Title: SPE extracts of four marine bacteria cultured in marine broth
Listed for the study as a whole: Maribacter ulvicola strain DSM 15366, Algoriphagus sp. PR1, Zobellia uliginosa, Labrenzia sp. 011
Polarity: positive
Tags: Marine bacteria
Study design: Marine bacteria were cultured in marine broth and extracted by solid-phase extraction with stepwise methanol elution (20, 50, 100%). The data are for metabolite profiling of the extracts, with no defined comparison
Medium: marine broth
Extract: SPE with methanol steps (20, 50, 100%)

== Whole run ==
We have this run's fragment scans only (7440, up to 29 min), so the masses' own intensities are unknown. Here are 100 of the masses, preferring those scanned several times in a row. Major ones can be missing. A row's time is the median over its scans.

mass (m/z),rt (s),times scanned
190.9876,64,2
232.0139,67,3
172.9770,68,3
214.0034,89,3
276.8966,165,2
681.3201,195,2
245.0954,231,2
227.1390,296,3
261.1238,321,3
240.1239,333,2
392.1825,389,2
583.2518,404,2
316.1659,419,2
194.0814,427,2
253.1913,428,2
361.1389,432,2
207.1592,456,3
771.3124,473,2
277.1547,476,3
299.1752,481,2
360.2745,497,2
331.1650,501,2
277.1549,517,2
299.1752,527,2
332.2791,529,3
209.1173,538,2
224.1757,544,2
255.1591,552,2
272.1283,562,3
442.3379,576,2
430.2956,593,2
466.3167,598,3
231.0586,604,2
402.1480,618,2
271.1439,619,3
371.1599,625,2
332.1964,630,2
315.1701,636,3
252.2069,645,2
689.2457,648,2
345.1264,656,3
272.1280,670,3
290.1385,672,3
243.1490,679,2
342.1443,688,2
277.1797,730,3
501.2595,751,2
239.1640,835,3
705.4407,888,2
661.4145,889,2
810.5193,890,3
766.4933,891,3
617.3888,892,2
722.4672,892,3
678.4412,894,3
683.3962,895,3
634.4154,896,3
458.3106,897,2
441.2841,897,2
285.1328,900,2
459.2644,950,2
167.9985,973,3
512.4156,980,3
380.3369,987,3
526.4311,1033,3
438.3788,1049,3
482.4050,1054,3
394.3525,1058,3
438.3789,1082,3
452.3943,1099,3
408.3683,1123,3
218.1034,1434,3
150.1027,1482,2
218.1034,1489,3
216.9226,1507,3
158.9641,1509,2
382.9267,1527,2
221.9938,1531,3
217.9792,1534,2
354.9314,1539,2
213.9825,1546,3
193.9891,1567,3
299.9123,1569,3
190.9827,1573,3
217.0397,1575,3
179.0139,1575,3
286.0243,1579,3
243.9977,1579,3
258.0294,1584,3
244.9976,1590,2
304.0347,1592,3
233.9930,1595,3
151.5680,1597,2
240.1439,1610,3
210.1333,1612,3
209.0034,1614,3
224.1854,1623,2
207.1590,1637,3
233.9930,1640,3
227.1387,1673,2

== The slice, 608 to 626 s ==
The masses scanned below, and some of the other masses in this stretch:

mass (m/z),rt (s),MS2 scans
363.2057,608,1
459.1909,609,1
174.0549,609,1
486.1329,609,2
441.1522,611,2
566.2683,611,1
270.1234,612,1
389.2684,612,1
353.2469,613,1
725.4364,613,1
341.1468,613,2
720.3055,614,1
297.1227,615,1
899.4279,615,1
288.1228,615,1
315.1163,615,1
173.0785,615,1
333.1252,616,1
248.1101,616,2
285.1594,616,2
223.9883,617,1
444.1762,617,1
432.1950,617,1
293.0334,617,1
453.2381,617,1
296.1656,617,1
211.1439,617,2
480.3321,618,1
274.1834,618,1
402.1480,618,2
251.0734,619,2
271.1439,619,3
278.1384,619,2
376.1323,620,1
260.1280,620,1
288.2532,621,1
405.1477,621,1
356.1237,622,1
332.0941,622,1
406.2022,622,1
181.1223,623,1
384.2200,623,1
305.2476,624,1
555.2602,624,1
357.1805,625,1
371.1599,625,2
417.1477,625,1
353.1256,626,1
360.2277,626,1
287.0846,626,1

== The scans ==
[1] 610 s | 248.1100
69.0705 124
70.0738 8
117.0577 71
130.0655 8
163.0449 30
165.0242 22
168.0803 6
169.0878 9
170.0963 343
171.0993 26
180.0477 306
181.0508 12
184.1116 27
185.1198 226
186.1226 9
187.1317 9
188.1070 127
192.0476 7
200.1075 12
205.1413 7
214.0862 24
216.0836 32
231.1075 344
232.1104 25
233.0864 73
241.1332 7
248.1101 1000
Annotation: C14H18NOS+; most likely C14H17NOS as [M+H]+. No structure assigned. Confidence 0.88. Likely class: Indoles and derivatives.
Peak formulas, by exact mass: 248.1101: C14H18NOS+ precursor | 233.0864: C13H15NOS+• | 231.1075: C14H17NS+• | 216.0836: C13H14NS+ loss of CH4O | 188.1070: C12H14NO+ loss of C2H4S | 185.1198: C13H15N+• | 184.1116: C13H14N+ loss of CH4OS | 180.0477: C9H10NOS+ loss of C5H8 | 170.0963: C12H12N+ loss of C2H6OS | 117.0577: C8H7N+• | 69.0705: C5H9+

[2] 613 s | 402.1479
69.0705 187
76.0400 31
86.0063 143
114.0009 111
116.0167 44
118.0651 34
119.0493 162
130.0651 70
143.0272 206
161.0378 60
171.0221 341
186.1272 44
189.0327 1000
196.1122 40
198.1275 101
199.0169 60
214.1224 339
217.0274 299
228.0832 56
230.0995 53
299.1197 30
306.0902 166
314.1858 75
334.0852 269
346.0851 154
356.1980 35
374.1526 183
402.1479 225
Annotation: The ion is C20H24N3O4S+. Confidence 0.93. Likely class: Carboxylic acids and derivatives.
Peak formulas, by exact mass: 402.1479: C20H24N3O4S+ precursor | 374.1526: C19H24N3O3S+ loss of CO | 346.0851: C16H16N3O4S+ loss of C4H8 | 334.0852: C15H16N3O4S+ loss of C5H8 | 314.1858: C18H24N3O2+ loss of C2O2S | 306.0902: C14H16N3O3S+ loss of C6H8O | 230.0995: C14H16NS+ | 228.0832: C14H14NS+ | 214.1224: C14H16NO+ | 198.1275: C14H16N+ | 186.1272: C13H16N+ | 143.0272: C5H7N2OS+ | 130.0651: C9H8N+ | 119.0493: C8H7O+ | 116.0167: C4H6NOS+ | 114.0009: C4H4NOS+ | 86.0063: C3H4NS+ | 69.0705: C5H9+

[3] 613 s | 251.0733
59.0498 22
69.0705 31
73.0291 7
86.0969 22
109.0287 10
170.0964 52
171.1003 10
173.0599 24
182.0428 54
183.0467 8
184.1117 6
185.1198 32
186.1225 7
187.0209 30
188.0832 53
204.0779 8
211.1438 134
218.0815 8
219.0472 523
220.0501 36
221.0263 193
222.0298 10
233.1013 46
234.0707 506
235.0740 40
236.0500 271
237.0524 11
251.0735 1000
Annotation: C13H15O3S+; most likely C13H14O3S as [M+H]+. No structure assigned. Confidence 0.94.
Chance of each structure for C13H14O3S [M+H]+: Dichocetide B, COc1cc([S+](C)[O-])c(OC)c2ccccc12 0.41 | none of these 0.59
Peak formulas, by exact mass: 251.0735: C13H15O3S+ precursor | 236.0500: C12H12O3S+• | 234.0707: C13H14O2S+• | 221.0263: C11H9O3S+ loss of C2H6 | 219.0472: C12H11O2S+ loss of CH4O | 188.0832: C12H12O2+• | 187.0209: C11H7OS+ | 173.0599: C11H9O2+ loss of C2H6OS | 69.0705: C5H9+ | 59.0498: C3H7O+

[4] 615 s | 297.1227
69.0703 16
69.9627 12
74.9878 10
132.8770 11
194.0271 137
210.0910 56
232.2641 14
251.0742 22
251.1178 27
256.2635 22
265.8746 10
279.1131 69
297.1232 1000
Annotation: Neutral losses: H2O to 279.1131, CH2O2 to 251.1178. By mass alone: 69.0703 C5H9+.

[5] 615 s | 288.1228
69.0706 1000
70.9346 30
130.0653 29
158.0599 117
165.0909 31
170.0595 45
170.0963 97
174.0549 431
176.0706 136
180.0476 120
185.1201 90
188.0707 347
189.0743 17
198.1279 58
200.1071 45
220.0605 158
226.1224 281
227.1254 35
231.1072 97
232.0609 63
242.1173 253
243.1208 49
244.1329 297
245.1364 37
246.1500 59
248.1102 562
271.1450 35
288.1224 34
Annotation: C16H18NO4+; most likely C16H17NO4 as [M+H]+. No structure assigned. Confidence 0.93.
Peak formulas, by exact mass: 288.1224: C16H18NO4+ precursor | 244.1329: C15H18NO2+ loss of CO2 | 242.1173: C15H16NO2+ loss of CH2O2 | 232.0609: C12H10NO4+ loss of C4H8 | 226.1224: C15H16NO+ loss of CH2O3 | 220.0605: C11H10NO4+ loss of C5H8 | 200.1071: C13H14NO+ loss of C3H4O3 | 198.1279: C14H16N+ loss of C2H2O4 | 188.0707: C11H10NO2+ | 176.0706: C10H10NO2+ | 174.0549: C10H8NO2+ | 170.0963: C12H12N+ | 170.0595: C11H8NO+ | 158.0599: C10H8NO+ | 69.0706: C5H9+

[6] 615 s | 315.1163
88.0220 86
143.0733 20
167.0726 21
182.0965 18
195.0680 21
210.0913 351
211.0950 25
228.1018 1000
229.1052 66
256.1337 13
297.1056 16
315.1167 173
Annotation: Formula candidates: C17H19N2O2S+, score 0.82. The first would be C17H18N2O2S as [M+H]+. Assuming C17H19N2O2S+: fragment formulas: 228.1018 C14H14NO2+, 210.0913 C14H12NO+, 88.0220 C3H6NS+.

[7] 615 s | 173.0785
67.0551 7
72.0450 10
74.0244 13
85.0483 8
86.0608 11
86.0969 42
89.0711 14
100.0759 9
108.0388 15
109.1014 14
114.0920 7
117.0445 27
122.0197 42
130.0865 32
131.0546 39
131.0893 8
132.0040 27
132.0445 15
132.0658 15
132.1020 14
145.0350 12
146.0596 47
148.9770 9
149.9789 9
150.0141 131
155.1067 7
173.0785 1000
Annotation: By mass alone: 132.0658 C5H10NO3+, 100.0759 C5H10NO+.

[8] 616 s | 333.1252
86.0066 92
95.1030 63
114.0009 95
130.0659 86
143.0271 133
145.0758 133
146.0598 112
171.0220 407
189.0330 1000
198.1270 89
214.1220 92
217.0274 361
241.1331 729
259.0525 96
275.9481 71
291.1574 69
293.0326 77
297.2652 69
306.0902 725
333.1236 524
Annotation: By mass alone: 145.0758 C9H9N2+, 130.0659 C9H8N+.

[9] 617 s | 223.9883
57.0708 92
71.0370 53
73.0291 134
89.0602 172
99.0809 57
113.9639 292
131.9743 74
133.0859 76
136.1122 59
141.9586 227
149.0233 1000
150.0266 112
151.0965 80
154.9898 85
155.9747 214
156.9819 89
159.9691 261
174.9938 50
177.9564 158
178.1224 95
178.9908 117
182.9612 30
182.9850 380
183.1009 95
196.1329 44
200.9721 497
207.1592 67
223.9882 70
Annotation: Likely iron adduct ion: FeC7H8N2O3+. Confidence 0.93.

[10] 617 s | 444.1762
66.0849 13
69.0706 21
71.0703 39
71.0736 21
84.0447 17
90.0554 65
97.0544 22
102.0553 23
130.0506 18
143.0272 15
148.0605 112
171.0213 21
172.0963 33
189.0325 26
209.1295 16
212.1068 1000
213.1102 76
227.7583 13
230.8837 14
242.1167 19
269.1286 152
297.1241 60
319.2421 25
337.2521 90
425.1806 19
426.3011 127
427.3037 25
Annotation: By mass alone: 90.0554 C3H8NO2+. Formula candidates: C22H26N3O7+, score 0.38.

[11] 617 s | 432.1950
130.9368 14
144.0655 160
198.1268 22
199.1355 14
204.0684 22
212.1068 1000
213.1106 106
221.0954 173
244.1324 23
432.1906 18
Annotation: By mass alone: 144.0655 C6H10NO3+. Formula candidates: C22H30N3O4S+, score 0.42.

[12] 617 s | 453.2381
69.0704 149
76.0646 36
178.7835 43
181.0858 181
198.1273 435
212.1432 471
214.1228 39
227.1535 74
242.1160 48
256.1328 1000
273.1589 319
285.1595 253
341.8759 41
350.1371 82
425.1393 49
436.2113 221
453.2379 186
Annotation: Best ion formula, uncertain: C26H33N2O5+. Confidence 0.86.
Peak formulas, by exact mass: 453.2379: C26H33N2O5+ precursor | 436.2113: C26H30NO5+ loss of NH3 | 350.1371: C21H20NO4+ | 285.1595: C17H21N2O2+ | 273.1589: C16H21N2O2+ | 256.1328: C16H18NO2+ | 227.1535: C15H19N2+ | 212.1432: C15H18N+ | 198.1273: C14H16N+ | 181.0858: C10H13O3+ | 69.0704: C5H9+

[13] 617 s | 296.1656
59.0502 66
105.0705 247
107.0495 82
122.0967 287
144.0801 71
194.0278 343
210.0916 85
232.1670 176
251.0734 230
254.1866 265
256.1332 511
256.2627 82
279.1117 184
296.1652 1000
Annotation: C14H27NNaO2S+; most likely C14H27NO2S as [M+Na]+. No structure assigned. This ion alone may not settle the call. Confidence 0.75.
Peak formulas, by exact mass: 296.1652: C14H27NNaO2S+ precursor | 256.1332: C11H23NNaO2S+ loss of C3H4 | 232.1670: C13H23NNaO+ loss of CH4OS | 210.0916: C9H17NNaOS+ loss of C5H10O | 122.0967: C8H12N+ | 107.0495: C7H7O+ | 105.0705: C8H9+

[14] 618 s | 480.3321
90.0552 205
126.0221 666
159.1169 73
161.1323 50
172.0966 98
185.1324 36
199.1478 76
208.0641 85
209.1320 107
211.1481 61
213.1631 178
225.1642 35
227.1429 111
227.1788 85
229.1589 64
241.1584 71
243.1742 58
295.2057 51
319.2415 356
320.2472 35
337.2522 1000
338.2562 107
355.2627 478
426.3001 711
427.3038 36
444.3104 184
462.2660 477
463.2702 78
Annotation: [M+H]+ of C27H45NO6; probably Ala-CA, CC(NC(=O)CCC(C)C1CCC2C3C(O)CC4CC(O)CCC4(C)C3CC(O)C12C)C(=O)O or a near isomer. Confidence 0.87. Likely class: Steroids and steroid derivatives.
Chance of each structure for C27H45NO6 [M+H]+: Ala-CA, CC(NC(=O)CCC(C)C1CCC2C3C(O)CC4CC(O)CCC4(C)C3CC(O)C12C)C(=O)O 0.20 | CC(CCC(=O)NCCC(=O)O)C1CCC2C3C(O)CC4CC(O)CCC4(C)C3CC(O)C12C 0.09 | Cholylsarcosine, CC(CCC(=O)N(C)CC(=O)O)C1CCC2C3C(O)CC4CC(O)CCC4(C)C3CC(O)C12C 0.04 | none of these 0.67
Peak formulas, by exact mass: 444.3104: C27H42NO4+ loss of 2 H2O | 426.3001: C27H40NO3+ loss of 3 H2O | 355.2627: C24H35O2+ | 337.2522: C24H33O+ | 319.2415: C24H31+ | 243.1742: C17H23O+ | 241.1584: C17H21O+ | 229.1589: C16H21O+ | 227.1788: C17H23+ | 227.1429: C16H19O+ | 213.1631: C16H21+ | 211.1481: C16H19+ | 209.1320: C16H17+ | 199.1478: C15H19+ | 172.0966: C8H14NO3+ | 161.1323: C12H17+ | 159.1169: C12H15+ | 90.0552: C3H8NO2+

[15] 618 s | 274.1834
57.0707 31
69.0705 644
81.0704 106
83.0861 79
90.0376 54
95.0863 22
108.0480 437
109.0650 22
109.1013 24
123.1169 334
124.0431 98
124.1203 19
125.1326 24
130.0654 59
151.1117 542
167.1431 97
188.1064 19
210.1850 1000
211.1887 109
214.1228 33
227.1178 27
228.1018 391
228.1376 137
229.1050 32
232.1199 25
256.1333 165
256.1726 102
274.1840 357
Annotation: Comes out with scan 13, and together they fit one molecule, C14H27NO2S, as [M+Na]+ there and [M+H]+ here. That would make the ion C14H28NO2S+.
Peak formulas, by exact mass: 274.1840: C14H28NO2S+ precursor | 256.1726: C14H26NOS+ loss of H2O | 210.1850: C13H24NO+ loss of CH4OS | 167.1431: C11H19O+ | 151.1117: C10H15O+ | 124.0431: C3H10NO2S+ | 123.1169: C9H15+ | 108.0480: C3H10NOS+ | 90.0376: C3H8NS+ | 83.0861: C6H11+ | 81.0704: C6H9+ | 69.0705: C5H9+

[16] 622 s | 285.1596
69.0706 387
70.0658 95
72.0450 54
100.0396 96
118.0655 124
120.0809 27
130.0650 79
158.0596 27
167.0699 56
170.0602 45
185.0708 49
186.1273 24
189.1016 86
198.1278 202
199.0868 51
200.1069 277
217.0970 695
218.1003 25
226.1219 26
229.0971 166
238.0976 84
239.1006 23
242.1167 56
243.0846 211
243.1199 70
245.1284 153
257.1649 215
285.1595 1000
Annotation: C17H21N2O2+; most likely C17H20N2O2 as [M+H]+. No structure assigned. Confidence 0.91.
Peak formulas, by exact mass: 285.1595: C17H21N2O2+ precursor | 257.1649: C16H21N2O+ loss of CO | 245.1284: C14H17N2O2+ loss of C3H4 | 242.1167: C15H16NO2+ loss of C2H5N | 238.0976: C16H14O2+• | 229.0971: C13H13N2O2+ loss of C4H8 | 217.0970: C12H13N2O2+ loss of C5H8 | 200.1069: C13H14NO+ loss of C4H7NO | 199.0868: C12H11N2O+ loss of C5H10O | 198.1278: C14H16N+ loss of C3H5NO2 | 189.1016: C11H13N2O+ loss of C6H8O | 185.0708: C11H9N2O+ | 170.0602: C11H8NO+ | 130.0650: C9H8N+ | 118.0655: C8H8N+ | 100.0396: C4H6NO2+ | 72.0450: C3H6NO+ | 70.0658: C4H8N+ | 69.0706: C5H9+

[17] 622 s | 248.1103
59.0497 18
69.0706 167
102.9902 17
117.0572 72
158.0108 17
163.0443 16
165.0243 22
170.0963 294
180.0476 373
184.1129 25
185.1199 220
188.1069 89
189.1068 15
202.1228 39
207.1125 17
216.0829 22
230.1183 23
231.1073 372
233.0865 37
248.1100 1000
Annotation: The ion is C14H18NOS+. Confidence 0.96. Likely class: Indoles and derivatives.
Peak formulas, by exact mass: 248.1100: C14H18NOS+ precursor | 231.1073: C14H17NS+• | 216.0829: C13H14NS+ loss of CH4O | 202.1228: C13H16NO+ loss of CH2S | 188.1069: C12H14NO+ loss of C2H4S | 185.1199: C13H15N+• | 184.1129: C13H14N+ loss of CH4OS | 180.0476: C9H10NOS+ loss of C5H8 | 170.0963: C12H12N+ loss of C2H6OS | 117.0572: C8H7N+• | 69.0706: C5H9+ | 59.0497: C3H7O+

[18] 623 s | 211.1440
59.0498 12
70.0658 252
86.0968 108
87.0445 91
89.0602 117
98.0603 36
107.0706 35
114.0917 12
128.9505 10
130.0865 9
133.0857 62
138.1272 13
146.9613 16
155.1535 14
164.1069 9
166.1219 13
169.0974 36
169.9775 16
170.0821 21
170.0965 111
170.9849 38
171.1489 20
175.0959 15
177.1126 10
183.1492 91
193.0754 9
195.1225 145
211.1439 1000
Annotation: The ion is C11H19N2O2+. Confidence 1.00. Likely class: Carboxylic acids and derivatives.
Peak formulas, by exact mass: 211.1439: C11H19N2O2+ precursor | 183.1492: C10H19N2O+ loss of CO | 169.0974: C8H13N2O2+ loss of C3H6 | 166.1219: C10H16NO+ loss of CH3NO | 155.1535: C9H19N2+ loss of C2O2 | 138.1272: C9H16N+ loss of C2H3NO2 | 114.0917: C6H12NO+ loss of C5H7NO | 98.0603: C5H8NO+ | 87.0445: C4H7O2+ | 86.0968: C5H12N+ | 70.0658: C4H8N+ | 59.0498: C3H7O+

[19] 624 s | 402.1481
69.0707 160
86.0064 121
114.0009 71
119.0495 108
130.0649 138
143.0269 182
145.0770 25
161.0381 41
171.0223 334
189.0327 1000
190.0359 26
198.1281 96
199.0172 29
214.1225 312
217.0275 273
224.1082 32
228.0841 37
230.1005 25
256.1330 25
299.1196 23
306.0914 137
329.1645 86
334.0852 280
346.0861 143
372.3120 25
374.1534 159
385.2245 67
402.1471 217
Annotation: C20H24N3O4S+; most likely C20H23N3O4S as [M+H]+. No structure assigned. Confidence 0.93. Likely class: Carboxylic acids and derivatives.
Peak formulas, by exact mass: 402.1471: C20H24N3O4S+ precursor | 374.1534: C19H24N3O3S+ loss of CO | 346.0861: C16H16N3O4S+ loss of C4H8 | 334.0852: C15H16N3O4S+ loss of C5H8 | 306.0914: C14H16N3O3S+ loss of C6H8O | 214.1225: C14H16NO+ | 198.1281: C14H16N+ | 143.0269: C5H7N2OS+ | 130.0649: C9H8N+ | 119.0495: C8H7O+ | 114.0009: C4H4NOS+ | 86.0064: C3H4NS+ | 69.0707: C5H9+

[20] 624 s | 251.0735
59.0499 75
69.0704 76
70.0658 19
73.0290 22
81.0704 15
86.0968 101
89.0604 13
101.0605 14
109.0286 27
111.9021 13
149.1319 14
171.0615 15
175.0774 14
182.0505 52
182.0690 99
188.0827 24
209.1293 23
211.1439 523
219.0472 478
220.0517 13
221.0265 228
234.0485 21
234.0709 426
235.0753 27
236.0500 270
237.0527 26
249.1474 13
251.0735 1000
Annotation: Neutral losses: CH4O to 219.0472. By mass alone: 109.0286 C6H5O2+, 69.0704 C5H9+, 59.0499 C3H7O+.

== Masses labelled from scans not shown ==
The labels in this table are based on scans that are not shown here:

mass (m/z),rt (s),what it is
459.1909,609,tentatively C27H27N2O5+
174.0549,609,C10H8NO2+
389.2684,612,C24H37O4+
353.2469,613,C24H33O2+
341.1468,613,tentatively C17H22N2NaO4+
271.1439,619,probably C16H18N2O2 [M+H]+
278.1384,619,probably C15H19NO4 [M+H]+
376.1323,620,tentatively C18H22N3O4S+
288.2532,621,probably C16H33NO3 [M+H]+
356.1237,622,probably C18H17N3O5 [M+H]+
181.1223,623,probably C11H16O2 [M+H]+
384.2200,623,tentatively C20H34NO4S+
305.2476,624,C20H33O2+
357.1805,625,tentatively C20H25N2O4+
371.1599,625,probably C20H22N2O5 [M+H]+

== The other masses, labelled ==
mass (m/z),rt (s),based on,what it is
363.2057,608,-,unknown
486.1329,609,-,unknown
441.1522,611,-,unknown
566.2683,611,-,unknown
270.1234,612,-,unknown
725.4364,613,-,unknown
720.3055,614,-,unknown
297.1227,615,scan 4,unknown
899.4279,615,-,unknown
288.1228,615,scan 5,probably C16H17NO4 [M+H]+
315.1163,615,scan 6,unknown
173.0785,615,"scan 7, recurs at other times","unknown (perhaps background, or a peak's tail)"
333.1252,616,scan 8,unknown
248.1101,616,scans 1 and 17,probably C14H17NOS [M+H]+
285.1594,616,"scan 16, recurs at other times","probably C17H20N2O2 [M+H]+ (perhaps background, or a peak's tail)"
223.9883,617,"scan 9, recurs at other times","probably an iron adduct ion (perhaps background, or a peak's tail)"
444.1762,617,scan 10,unknown
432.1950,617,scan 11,unknown
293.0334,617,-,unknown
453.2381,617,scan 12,tentatively C26H33N2O5+
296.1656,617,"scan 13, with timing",probably [M+Na]+ of the molecule that gives 274.1834 (C14H27NO2S)
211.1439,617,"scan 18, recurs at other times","C11H19N2O2+ (perhaps background, or a peak's tail)"
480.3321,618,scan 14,"likely Ala-CA or an isomer, C27H45NO6 [M+H]+"
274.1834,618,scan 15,probably C14H27NO2S [M+H]+
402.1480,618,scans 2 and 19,probably C20H23N3O4S [M+H]+
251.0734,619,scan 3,probably C13H14O3S [M+H]+
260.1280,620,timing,probably [M+H-H2O]+ of the molecule that gives 278.1384 (C15H19NO4)
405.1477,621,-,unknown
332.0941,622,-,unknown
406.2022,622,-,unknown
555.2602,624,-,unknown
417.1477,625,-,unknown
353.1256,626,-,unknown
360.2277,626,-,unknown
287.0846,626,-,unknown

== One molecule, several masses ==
- At 618 s, 2 masses probably come from one molecule, C14H27NO2S: 274.1834 [M+H]+ and 296.1656 [M+Na]+.
- At 619 s, 2 masses probably come from one molecule, C15H19NO4: 278.1384 [M+H]+ and 260.1280 [M+H-H2O]+.